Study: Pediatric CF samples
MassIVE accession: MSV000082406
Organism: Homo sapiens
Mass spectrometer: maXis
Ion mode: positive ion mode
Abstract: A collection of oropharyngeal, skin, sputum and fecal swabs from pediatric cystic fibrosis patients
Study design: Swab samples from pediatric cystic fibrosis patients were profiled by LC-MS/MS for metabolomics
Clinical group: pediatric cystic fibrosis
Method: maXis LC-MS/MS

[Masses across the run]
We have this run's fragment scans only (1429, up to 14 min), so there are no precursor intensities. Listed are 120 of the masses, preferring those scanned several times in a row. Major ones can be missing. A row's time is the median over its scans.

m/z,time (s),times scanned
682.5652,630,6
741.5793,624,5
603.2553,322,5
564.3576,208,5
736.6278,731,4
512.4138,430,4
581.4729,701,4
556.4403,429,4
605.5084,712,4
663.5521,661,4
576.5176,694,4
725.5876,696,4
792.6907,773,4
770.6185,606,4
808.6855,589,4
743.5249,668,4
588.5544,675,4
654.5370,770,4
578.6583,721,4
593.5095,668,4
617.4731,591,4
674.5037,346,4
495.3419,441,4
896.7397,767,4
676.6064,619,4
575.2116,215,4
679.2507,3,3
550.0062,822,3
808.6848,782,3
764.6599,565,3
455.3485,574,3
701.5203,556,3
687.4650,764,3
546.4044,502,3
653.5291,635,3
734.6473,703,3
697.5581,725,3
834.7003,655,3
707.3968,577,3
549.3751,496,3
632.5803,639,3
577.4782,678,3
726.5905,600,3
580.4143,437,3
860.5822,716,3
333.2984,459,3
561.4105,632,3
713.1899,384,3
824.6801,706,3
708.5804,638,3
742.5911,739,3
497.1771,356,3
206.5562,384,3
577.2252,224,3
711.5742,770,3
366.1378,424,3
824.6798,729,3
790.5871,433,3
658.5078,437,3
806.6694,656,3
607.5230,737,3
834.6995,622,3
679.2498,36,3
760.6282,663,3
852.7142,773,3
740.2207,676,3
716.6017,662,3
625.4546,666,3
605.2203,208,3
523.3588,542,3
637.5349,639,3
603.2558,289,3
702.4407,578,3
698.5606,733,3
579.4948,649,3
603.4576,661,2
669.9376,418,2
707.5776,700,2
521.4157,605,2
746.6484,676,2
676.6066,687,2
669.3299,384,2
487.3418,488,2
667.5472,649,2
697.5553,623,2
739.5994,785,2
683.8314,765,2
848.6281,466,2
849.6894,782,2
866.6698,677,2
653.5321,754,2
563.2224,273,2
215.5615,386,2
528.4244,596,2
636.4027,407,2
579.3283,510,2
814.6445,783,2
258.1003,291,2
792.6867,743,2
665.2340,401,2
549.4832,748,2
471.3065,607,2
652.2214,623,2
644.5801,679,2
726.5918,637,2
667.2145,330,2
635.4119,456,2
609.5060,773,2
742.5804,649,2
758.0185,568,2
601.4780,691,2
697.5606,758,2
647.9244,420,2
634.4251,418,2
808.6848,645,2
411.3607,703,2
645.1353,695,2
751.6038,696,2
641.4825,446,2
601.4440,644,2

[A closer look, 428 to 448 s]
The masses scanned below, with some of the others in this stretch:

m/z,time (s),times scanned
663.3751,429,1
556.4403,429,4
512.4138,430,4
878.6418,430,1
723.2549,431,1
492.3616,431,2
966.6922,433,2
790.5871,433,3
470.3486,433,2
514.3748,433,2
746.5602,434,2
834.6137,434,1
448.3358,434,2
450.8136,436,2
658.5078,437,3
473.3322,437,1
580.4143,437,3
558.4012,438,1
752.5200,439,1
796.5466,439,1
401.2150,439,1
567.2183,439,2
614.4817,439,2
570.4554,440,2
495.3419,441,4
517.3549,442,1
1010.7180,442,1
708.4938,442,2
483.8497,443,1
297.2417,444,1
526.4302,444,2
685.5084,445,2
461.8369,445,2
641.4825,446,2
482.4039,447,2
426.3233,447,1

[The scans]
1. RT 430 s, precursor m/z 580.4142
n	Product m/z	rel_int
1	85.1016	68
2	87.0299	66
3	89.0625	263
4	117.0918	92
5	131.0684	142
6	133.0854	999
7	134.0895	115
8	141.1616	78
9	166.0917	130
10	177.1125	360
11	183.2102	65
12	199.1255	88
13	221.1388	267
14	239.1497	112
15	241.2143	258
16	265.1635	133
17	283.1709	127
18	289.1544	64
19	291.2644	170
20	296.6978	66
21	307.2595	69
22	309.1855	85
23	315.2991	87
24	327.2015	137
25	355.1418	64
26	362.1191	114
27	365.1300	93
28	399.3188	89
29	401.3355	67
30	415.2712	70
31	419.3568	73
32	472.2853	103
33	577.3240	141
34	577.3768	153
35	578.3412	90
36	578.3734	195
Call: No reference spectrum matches. No confident formula. By mass alone: 85.1016 C6H13+.

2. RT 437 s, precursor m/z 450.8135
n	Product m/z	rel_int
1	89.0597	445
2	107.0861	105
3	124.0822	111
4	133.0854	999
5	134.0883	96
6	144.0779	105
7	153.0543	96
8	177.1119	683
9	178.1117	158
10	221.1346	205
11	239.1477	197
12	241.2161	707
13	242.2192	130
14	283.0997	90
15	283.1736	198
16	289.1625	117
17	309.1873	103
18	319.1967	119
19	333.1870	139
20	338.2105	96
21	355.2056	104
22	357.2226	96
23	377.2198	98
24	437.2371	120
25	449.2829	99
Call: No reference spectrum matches. No confident formula. By mass alone: 153.0543 C8H9O3+, 89.0597 C4H9O2+. Commonly read as 89.0597 (polyethylene glycol unit), though other structures fit.

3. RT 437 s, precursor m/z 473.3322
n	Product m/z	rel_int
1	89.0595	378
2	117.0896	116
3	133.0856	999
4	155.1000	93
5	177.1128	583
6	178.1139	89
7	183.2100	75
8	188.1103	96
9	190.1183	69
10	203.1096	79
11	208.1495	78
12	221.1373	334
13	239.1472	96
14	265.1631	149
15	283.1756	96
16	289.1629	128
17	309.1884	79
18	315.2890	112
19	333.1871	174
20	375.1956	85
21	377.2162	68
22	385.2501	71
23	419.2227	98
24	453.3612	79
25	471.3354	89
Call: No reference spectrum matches. No confident formula. By mass alone: 133.0856 C6H13O3+, 89.0595 C4H9O2+. Commonly read as 133.0856 (polyethylene glycol unit), 89.0595 (polyethylene glycol unit), though other structures fit.

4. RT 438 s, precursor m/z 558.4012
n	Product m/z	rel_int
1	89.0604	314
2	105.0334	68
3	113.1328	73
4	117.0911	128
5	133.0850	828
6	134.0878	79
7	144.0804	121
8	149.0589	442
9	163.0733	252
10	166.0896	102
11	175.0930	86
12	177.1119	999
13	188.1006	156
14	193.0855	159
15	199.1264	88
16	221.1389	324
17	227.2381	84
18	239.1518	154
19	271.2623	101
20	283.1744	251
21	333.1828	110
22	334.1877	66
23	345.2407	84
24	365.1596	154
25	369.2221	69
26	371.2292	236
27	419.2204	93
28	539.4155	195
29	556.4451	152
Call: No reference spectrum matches. No confident formula. By mass alone: 144.0804 C10H10N+, 117.0911 C6H13O2+, 113.1328 C8H17+.

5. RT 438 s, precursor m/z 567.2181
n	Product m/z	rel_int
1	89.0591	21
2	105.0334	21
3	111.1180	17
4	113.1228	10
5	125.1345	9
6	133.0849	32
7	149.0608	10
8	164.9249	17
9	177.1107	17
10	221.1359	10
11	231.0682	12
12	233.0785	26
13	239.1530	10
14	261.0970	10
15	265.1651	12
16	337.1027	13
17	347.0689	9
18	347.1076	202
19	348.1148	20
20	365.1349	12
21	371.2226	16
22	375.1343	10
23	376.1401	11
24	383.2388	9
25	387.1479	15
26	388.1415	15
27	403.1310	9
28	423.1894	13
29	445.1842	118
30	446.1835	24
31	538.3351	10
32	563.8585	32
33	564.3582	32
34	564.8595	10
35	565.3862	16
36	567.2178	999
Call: C29H36NaO10+; most likely C29H36O10 as [M+Na]+. No structure assigned. Estimated probability 0.76.
Annotated peaks:
- 567.2178: precursor
- 371.2226: C23H31O4+ loss of C6H5NaO6
- 365.1349: C20H22NaO5+
- 347.1076: C16H20NaO7+
- 337.1027: C18H18NaO5+
- 265.1651: C12H25O6+
- 261.0970: C11H17O7+
- 233.0785: C11H14NaO4+
- 177.1107: C8H17O4+
- 133.0849: C6H13O3+
- 105.0334: C7H5O+
- 89.0591: C4H9O2+

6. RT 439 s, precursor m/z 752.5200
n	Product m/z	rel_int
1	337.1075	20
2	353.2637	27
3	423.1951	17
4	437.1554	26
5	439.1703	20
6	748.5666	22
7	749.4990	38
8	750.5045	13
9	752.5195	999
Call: Tentative composition C42H75NO8P+. A better scan would help confirm this.

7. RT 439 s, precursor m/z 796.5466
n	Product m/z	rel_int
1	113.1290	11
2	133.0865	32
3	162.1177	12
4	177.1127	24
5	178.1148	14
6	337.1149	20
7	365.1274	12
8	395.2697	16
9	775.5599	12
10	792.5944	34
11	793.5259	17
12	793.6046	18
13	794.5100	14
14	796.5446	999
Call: Tentative composition C44H79NO9P+. A better scan would help confirm this.

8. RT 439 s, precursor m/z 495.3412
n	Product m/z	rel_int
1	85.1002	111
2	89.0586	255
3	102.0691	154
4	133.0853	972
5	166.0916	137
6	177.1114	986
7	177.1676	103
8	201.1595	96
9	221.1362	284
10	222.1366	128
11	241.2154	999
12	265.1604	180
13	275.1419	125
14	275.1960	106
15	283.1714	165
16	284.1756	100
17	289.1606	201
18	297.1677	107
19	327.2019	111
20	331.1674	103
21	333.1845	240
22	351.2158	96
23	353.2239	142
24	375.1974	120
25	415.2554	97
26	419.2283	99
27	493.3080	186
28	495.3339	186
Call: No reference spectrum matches. No confident formula. By mass alone: 89.0586 C4H9O2+, 85.1002 C6H13+. Commonly read as 89.0586 (polyethylene glycol unit), though other structures fit.

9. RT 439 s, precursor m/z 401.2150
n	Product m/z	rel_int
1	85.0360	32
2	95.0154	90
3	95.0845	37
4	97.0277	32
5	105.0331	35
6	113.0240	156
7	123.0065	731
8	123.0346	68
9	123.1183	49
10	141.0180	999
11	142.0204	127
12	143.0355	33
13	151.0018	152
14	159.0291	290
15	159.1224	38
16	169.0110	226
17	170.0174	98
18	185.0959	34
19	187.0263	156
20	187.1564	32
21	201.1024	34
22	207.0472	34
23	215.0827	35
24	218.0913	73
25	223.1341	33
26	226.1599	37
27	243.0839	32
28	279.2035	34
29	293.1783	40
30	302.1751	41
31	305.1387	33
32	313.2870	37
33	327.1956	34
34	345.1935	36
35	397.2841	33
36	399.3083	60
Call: C20H33O8+; most likely C20H32O8 as [M+H]+. No structure assigned. Estimated probability 0.88.
Annotated peaks:
- 159.0291: C6H7O5+
- 141.0180: C6H5O4+

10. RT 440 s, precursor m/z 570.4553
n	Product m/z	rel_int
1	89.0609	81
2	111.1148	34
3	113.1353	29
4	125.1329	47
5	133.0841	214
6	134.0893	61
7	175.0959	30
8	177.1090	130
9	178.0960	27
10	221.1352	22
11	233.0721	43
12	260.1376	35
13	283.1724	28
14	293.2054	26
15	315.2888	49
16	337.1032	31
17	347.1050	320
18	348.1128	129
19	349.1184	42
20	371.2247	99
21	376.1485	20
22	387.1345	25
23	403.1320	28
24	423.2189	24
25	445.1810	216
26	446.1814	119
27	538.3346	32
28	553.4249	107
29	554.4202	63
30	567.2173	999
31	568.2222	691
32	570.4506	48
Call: Tentative composition C29H64NO9+. A better scan would help confirm this. Some main peaks are unassigned, so the spectrum may be mixed.

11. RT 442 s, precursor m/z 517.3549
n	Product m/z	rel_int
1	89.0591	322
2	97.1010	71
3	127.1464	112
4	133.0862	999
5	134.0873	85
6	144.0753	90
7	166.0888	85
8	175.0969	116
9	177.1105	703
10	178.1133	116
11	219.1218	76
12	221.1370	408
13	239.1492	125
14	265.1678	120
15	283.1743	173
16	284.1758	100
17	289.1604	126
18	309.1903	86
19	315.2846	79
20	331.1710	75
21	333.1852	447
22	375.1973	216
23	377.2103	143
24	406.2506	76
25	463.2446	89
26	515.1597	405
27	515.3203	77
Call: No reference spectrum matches. No confident formula. By mass alone: 133.0862 C6H13O3+, 97.1010 C7H13+, 89.0591 C4H9O2+. Commonly read as 133.0862 (polyethylene glycol unit), 89.0591 (polyethylene glycol unit), though other structures fit.

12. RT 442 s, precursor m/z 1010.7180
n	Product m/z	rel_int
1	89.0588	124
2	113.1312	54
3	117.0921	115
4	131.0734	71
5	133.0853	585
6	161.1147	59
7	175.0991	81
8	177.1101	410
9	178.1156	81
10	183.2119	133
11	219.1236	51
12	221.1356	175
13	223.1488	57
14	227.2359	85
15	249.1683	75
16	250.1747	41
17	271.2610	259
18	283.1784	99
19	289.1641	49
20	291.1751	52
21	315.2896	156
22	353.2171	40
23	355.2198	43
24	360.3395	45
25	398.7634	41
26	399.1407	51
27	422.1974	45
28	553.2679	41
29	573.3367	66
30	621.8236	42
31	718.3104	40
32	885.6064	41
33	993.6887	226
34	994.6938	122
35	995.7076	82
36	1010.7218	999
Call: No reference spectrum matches. No confident formula. Neutral losses: NH3 to 993.6887. By mass alone: 89.0588 C4H9O2+. Commonly read as 89.0588 (polyethylene glycol unit), though other structures fit.

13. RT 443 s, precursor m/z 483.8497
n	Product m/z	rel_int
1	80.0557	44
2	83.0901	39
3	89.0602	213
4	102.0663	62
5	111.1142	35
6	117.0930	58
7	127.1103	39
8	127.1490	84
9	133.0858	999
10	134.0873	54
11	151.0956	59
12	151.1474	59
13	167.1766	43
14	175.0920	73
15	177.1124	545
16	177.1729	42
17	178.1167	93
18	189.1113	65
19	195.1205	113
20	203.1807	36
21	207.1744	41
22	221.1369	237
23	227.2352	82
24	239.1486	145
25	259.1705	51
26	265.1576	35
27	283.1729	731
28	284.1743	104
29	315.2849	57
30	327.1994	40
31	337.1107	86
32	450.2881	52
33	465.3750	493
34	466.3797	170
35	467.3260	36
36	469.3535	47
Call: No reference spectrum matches. No confident formula. By mass alone: 151.1474 C11H19+, 133.0858 C6H13O3+, 89.0602 C4H9O2+. Commonly read as 133.0858 (polyethylene glycol unit), 89.0602 (polyethylene glycol unit), though other structures fit.

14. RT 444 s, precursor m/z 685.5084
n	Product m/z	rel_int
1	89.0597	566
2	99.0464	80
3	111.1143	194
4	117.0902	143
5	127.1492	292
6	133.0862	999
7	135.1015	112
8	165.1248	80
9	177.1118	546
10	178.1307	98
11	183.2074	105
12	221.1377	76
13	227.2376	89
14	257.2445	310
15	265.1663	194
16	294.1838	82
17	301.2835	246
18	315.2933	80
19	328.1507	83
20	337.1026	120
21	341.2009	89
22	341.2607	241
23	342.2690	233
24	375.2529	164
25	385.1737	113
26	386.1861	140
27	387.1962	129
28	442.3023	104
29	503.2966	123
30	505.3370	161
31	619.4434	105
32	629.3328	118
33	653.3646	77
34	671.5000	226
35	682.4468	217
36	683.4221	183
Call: C35H73O12+; most likely C35H72O12 as [M+H]+. No structure assigned.

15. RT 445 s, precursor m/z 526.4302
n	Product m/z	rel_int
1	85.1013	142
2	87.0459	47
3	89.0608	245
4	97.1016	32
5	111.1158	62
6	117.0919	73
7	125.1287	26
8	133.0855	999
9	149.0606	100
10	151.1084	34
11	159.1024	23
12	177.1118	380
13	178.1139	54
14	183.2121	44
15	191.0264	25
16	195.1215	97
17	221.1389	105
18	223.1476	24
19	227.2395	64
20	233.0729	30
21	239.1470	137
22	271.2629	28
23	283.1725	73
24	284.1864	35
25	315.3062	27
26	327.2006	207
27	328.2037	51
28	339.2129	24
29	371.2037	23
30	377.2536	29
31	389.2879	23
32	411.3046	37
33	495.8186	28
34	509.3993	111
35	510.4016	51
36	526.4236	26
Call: Tentative composition C27H60NO8+. A better scan would help confirm this. Estimated probability 0.79.
Annotated peaks:
- 526.4236: precursor
- 327.2006: C14H31O8+ loss of C13H29N
- 239.1470: C10H23O6+
- 195.1215: C8H19O5+
- 111.1158: C8H15+
- 85.1013: C6H13+

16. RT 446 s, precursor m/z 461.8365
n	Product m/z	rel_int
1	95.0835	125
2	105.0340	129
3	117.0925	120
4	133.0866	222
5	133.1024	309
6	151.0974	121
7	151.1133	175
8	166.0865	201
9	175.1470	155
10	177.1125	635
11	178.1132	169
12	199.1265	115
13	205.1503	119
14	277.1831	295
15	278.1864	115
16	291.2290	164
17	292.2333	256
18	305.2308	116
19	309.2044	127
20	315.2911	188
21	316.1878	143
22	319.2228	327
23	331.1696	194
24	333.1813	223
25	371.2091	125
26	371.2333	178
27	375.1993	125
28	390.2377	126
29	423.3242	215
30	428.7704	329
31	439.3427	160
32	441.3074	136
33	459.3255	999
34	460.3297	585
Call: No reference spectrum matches. No confident formula. By mass alone: 166.0865 C9H12NO2+, 151.0974 C7H11N4+.

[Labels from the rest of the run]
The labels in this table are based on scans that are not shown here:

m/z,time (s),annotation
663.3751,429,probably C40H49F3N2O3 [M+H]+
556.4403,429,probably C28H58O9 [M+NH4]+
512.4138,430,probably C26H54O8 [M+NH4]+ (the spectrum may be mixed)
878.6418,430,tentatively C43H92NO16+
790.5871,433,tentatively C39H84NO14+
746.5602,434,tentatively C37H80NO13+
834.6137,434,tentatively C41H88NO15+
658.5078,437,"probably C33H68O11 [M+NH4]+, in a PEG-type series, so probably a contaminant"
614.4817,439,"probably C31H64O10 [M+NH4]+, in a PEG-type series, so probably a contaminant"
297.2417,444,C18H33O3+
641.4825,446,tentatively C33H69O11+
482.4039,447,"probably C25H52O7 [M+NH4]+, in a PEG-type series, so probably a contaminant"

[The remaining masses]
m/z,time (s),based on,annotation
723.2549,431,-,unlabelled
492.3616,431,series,"probably a PEG-type polymer or detergent, in a series 44.026 Da apart in neutral mass"
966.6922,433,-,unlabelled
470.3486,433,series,"probably a PEG-type polymer or detergent, in a series 44.026 Da apart in neutral mass"
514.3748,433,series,"probably a PEG-type polymer or detergent, in a series 44.026 Da apart in neutral mass"
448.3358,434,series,"probably a PEG-type polymer or detergent, in a series 44.026 Da apart in neutral mass"
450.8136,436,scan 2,unlabelled
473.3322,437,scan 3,unlabelled
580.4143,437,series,"probably a PEG-type polymer or detergent, in a series 44.026 Da apart in neutral mass"
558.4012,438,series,"probably a PEG-type polymer or detergent, in a series 44.026 Da apart in neutral mass"
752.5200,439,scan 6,tentatively C42H75NO8P+
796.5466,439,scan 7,tentatively C44H79NO9P+
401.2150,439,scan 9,probably C20H32O8 [M+H]+
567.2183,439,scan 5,probably C29H36O10 [M+Na]+
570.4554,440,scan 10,"tentatively C29H64NO9+ (the spectrum may be mixed), in a PEG-type series, so probably a contaminant"
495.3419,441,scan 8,unlabelled
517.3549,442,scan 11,unlabelled
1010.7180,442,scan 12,unlabelled
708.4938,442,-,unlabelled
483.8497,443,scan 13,unlabelled
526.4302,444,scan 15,"tentatively C27H60NO8+, in a PEG-type series, so probably a contaminant"
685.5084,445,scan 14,probably C35H72O12 [M+H]+
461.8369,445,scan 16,unlabelled
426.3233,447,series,"probably a PEG-type polymer or detergent, in a series 44.026 Da apart in neutral mass"